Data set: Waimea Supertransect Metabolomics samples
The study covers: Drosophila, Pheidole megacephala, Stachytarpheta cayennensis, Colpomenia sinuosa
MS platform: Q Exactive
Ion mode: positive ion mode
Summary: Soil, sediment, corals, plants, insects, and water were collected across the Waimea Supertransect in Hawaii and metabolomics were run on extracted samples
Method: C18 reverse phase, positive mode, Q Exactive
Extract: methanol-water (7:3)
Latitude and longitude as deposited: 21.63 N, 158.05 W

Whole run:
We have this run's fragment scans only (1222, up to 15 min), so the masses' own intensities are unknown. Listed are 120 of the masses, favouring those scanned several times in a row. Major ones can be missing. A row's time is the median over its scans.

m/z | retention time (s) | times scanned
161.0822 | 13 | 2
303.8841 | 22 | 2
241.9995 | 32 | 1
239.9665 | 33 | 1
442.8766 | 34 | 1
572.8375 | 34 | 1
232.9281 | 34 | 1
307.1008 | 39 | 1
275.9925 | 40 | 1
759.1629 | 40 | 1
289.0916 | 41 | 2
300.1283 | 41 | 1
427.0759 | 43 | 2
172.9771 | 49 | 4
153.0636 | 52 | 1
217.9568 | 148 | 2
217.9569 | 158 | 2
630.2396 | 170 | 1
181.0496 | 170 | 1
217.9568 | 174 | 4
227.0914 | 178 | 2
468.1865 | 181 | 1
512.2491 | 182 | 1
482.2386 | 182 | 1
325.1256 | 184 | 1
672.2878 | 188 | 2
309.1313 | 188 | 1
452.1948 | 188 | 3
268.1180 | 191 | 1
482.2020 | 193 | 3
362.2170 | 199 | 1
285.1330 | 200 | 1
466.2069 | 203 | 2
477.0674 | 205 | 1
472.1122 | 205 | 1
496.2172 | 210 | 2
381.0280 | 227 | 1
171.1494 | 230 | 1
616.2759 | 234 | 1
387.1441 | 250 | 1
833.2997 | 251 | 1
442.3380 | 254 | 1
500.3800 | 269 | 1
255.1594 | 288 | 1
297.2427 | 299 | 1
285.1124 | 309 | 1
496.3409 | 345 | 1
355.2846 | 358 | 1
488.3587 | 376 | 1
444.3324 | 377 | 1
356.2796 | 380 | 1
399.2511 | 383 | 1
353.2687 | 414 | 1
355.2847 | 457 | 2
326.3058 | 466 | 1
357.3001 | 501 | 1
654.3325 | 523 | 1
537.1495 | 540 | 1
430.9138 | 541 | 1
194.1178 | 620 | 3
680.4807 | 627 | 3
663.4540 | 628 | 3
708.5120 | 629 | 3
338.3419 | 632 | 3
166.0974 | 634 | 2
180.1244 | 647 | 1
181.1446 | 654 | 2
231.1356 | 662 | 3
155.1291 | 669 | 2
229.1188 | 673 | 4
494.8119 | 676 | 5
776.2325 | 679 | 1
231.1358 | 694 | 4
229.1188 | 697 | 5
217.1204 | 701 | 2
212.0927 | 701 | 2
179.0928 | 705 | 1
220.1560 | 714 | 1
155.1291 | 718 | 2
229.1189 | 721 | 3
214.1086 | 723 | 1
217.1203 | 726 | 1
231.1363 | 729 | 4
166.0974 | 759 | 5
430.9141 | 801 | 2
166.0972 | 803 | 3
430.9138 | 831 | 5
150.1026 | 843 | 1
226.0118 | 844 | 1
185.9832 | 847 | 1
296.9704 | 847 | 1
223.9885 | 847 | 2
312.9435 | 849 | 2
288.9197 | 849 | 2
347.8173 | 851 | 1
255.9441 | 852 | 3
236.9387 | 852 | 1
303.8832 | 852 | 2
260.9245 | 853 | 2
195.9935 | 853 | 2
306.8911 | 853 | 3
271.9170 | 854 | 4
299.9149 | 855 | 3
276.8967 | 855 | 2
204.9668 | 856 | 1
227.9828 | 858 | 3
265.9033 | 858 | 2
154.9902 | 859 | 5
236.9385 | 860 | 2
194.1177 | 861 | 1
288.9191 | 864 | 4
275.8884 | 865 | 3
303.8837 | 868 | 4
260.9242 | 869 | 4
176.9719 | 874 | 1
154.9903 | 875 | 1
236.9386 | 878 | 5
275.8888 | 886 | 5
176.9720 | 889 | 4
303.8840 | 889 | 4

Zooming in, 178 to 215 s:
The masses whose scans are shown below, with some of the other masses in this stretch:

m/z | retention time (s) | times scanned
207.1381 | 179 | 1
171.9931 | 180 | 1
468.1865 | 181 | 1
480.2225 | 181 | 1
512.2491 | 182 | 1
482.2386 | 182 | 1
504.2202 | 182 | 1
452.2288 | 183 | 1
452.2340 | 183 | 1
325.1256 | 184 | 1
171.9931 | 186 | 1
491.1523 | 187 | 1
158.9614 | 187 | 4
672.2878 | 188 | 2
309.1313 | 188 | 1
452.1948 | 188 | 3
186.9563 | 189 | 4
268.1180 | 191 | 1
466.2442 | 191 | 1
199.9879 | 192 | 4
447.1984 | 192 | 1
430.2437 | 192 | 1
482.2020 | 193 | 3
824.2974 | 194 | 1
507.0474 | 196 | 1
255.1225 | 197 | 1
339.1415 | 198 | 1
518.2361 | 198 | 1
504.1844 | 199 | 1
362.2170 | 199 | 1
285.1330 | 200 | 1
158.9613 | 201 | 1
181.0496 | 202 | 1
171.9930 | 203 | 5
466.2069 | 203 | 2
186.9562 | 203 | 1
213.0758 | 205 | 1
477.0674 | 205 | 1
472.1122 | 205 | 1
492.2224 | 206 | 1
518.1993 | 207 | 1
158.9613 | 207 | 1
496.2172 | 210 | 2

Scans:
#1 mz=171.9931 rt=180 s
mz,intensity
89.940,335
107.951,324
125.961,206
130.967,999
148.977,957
Likely inorganic or metal-containing ion. Confidence 0.80.

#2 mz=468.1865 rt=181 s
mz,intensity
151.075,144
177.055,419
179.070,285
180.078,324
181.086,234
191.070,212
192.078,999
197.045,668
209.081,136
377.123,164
Mass differences fit C3H9NO2 to 377.123. Tentative composition C22H30NO10+. Confidence 0.55.

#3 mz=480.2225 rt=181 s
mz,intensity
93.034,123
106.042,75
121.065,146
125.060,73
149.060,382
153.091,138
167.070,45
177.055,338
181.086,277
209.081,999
Ion C24H34NO9+, likely [M+NH4]+ of C24H30O9; structure open. Confidence 0.97.

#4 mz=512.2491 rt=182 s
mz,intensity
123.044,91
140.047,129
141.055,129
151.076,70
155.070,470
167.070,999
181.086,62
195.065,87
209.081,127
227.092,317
Tentative composition C25H38NO10+. Confidence 0.82.

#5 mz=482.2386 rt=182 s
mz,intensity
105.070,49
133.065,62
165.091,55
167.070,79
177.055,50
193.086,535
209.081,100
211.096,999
Ion C24H36NO9+, likely [M+NH4]+ of C24H32O9; structure open. Confidence 1.00.

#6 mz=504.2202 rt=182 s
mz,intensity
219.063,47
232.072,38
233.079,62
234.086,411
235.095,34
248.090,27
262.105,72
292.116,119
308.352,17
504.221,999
Composition C24H35NNaO9+; not identified further. This ion alone may not settle the call. Confidence 0.98.

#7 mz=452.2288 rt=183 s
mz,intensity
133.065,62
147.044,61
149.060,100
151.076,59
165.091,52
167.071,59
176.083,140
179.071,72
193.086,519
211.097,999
Ion C23H34NO8+, likely [M+NH4]+ of C23H30O8; structure open. Confidence 0.96.

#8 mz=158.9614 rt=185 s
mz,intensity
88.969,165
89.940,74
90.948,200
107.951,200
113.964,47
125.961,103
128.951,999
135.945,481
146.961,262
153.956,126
Likely salt cluster ion. Confidence 0.80.

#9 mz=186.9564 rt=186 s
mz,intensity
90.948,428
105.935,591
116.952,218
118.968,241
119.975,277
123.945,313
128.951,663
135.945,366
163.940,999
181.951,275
Likely inorganic or metal-containing ion. Confidence 0.80.

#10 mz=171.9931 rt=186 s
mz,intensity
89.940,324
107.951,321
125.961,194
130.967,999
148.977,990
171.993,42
Likely inorganic or metal-containing ion. Confidence 0.80.

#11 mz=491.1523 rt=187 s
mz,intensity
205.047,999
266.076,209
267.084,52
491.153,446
Ion C22H28NaO11+, likely [M+Na]+ of C22H28O11; structure open. Confidence 0.98.
Chance of each structure for C22H28O11 [M+Na]+: COc1cc(C(=O)C(CO)Oc2c(OC)cc(C(O)C(O)CO)cc2OC)cc(OC)c1O (in silico) (19%) | none of these (81%)

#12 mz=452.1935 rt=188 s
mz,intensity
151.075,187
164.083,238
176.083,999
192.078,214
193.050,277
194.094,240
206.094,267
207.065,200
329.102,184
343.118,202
No formula scored well. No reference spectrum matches.

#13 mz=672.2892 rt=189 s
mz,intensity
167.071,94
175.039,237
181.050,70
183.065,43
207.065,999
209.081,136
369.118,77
Ranked ion formulas (unconfirmed): C35H43N3NaO9+, score 0.09. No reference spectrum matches.

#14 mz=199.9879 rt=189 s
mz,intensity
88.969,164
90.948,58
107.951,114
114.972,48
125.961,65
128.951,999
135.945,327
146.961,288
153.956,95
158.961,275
Likely inorganic or metal-containing ion. Confidence 0.80.

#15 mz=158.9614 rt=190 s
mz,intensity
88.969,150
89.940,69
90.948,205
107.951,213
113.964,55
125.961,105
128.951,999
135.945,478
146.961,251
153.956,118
Likely salt cluster ion. Confidence 0.80.

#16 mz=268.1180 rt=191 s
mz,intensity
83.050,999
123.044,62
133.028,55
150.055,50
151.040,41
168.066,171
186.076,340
Tentative composition C13H18NO5+. Confidence 0.85.

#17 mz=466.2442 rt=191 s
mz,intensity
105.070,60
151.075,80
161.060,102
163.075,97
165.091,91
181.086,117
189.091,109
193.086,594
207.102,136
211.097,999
Tentative composition C24H36NO8+. Confidence 0.54.

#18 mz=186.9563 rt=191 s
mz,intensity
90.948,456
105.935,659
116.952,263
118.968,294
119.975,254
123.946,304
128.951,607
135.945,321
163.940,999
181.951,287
Likely inorganic or metal-containing ion. Confidence 0.80.

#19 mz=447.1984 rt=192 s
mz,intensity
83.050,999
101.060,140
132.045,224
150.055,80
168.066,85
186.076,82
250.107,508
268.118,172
Tentative composition C19H31N2O10+. This ion alone may not settle the call. Confidence 0.51.

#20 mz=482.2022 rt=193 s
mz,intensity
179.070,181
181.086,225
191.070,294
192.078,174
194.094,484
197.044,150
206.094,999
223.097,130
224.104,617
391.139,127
Mass differences fit C3H9NO2 to 391.139. Ranked ion formulas (unconfirmed): C23H32NO10+, score 0.86. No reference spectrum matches.

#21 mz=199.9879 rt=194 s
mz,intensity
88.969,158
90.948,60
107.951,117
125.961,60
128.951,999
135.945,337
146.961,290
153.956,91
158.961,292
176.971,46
Likely inorganic or metal-containing ion. Confidence 0.80.

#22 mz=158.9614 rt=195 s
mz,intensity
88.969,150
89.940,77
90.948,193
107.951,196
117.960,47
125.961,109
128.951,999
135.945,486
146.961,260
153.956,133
Likely salt cluster ion. Confidence 0.80.

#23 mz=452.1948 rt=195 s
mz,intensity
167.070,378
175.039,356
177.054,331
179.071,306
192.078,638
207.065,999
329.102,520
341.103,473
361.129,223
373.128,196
No formula scored well. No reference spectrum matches.

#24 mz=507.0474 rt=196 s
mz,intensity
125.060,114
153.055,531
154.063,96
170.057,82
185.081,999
Tentative composition C15H23O15S2+. Confidence 0.59.

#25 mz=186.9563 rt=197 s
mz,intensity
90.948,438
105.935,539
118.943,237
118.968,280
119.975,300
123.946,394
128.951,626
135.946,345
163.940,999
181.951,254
Likely inorganic or metal-containing ion. Confidence 0.80.

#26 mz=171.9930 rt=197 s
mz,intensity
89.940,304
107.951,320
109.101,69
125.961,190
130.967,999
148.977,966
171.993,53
Likely inorganic or metal-containing ion. Confidence 0.80.

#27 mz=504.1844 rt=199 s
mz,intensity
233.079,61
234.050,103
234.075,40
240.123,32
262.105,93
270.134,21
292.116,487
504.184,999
No formula scored well. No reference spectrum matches.

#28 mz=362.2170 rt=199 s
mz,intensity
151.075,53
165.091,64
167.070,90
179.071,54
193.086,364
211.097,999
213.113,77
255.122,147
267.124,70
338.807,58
Ranked ion formulas (unconfirmed): C17H32NO7+, score 0.21. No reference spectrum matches.

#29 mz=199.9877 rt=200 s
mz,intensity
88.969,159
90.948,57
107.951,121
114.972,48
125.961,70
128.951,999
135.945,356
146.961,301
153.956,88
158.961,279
Likely inorganic or metal-containing ion. Confidence 0.80.

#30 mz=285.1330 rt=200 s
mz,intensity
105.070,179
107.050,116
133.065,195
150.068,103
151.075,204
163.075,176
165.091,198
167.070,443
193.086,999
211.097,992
Ion C14H21O6+, likely [M+H]+ of C14H20O6; structure open. Confidence 0.76.

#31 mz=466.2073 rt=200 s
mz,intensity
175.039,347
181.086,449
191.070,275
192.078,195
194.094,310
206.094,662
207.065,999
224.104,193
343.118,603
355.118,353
Tentative composition C23H32NO9+. Confidence 0.80.

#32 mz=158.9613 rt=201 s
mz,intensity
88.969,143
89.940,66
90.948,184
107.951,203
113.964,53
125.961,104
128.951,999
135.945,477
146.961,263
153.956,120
Likely salt cluster ion. Confidence 0.80.

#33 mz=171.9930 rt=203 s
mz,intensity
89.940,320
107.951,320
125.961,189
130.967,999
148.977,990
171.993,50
Likely inorganic or metal-containing ion. Confidence 0.80.

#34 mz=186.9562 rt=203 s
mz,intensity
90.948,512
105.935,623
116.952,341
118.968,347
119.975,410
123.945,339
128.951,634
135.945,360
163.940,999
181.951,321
Likely inorganic or metal-containing ion. Confidence 0.80.

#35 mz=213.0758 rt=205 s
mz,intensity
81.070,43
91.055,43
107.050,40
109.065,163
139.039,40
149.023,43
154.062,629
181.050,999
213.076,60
Composition C10H13O5+; not identified further. Confidence 1.00.

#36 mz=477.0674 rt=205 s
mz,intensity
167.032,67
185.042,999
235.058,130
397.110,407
Tentative composition C16H22NaO13S+. Confidence 0.72.

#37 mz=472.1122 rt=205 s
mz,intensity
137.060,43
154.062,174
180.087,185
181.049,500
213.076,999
Tentative composition C16H26NO13S+. This ion alone may not settle the call. Confidence 0.70.

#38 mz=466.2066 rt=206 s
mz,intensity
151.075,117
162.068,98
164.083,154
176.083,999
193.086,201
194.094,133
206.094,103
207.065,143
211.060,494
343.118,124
Tentative composition C23H32NO9+. This scan alone may not settle the call. Confidence 0.72.

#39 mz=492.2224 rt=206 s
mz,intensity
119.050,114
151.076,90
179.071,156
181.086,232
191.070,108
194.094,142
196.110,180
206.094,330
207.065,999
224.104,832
Ion C25H34NO9+, likely [M+NH4]+ of C25H30O9; structure open. Confidence 0.99.
Chance of each structure for C25H30O9 [M+NH4]+: COc1cc(C(OC(C)=O)C(C)Oc2c(OC)cc(C=CC=O)cc2OC)cc(OC)c1OC (in silico) (19%) | none of these (81%)

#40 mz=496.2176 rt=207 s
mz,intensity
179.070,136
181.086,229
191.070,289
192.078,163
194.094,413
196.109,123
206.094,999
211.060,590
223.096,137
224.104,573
Tentative composition C24H34NO10+. This ion alone may not settle the call. Confidence 0.79.

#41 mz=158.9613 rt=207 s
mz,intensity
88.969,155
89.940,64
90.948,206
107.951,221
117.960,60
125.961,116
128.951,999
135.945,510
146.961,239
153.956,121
Likely salt cluster ion. Confidence 0.80.

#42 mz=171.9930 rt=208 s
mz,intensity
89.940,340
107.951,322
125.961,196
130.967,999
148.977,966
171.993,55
Likely inorganic or metal-containing ion. Confidence 0.80.

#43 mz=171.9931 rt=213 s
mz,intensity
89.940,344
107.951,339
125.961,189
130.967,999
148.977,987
Likely inorganic or metal-containing ion. Confidence 0.80.

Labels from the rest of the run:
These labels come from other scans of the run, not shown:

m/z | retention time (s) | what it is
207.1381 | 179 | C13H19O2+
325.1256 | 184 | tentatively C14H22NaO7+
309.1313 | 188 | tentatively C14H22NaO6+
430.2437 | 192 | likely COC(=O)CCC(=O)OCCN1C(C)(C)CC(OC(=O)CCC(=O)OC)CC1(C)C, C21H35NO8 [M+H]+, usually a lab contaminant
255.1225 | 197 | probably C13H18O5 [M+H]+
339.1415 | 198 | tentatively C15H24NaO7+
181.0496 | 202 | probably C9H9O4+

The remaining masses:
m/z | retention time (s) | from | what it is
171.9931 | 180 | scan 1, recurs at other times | probably an inorganic or metal-containing ion (perhaps background, or a peak's tail)
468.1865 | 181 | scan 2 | tentatively C22H30NO10+
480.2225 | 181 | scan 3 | probably C24H30O9 [M+NH4]+
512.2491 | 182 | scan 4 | tentatively C25H38NO10+
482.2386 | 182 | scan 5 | probably C24H32O9 [M+NH4]+
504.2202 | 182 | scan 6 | probably C24H35NNaO9+
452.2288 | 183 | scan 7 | probably C23H30O8 [M+NH4]+
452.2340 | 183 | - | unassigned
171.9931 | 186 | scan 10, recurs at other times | probably an inorganic or metal-containing ion (perhaps background, or a peak's tail)
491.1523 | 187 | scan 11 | probably C22H28O11 [M+Na]+
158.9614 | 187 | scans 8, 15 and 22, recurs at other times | probably a salt cluster ion (perhaps background, or a peak's tail)
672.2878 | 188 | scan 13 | unassigned
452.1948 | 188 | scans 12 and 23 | unassigned
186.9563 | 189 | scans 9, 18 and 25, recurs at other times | probably an inorganic or metal-containing ion (perhaps background, or a peak's tail)
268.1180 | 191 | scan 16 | tentatively C13H18NO5+
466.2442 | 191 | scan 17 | tentatively C24H36NO8+
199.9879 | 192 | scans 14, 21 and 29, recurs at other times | probably an inorganic or metal-containing ion (perhaps background, or a peak's tail)
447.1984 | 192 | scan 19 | tentatively C19H31N2O10+
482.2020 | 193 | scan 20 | unassigned
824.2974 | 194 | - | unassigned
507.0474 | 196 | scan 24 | tentatively C15H23O15S2+
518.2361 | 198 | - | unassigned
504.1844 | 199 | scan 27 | unassigned
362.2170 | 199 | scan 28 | unassigned
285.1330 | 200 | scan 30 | probably C14H20O6 [M+H]+
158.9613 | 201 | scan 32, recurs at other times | probably a salt cluster ion (perhaps background, or a peak's tail)
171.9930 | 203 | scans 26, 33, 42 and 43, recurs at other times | probably an inorganic or metal-containing ion (perhaps background, or a peak's tail)
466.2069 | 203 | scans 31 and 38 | tentatively C23H32NO9+
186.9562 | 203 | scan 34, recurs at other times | probably an inorganic or metal-containing ion (perhaps background, or a peak's tail)
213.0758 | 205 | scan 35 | C10H13O5+
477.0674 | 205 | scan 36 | tentatively C16H22NaO13S+
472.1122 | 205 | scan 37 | tentatively C16H26NO13S+
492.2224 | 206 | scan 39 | probably C25H30O9 [M+NH4]+
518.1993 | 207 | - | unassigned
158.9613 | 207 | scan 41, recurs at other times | probably a salt cluster ion (perhaps background, or a peak's tail)
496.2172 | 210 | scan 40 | tentatively C24H34NO10+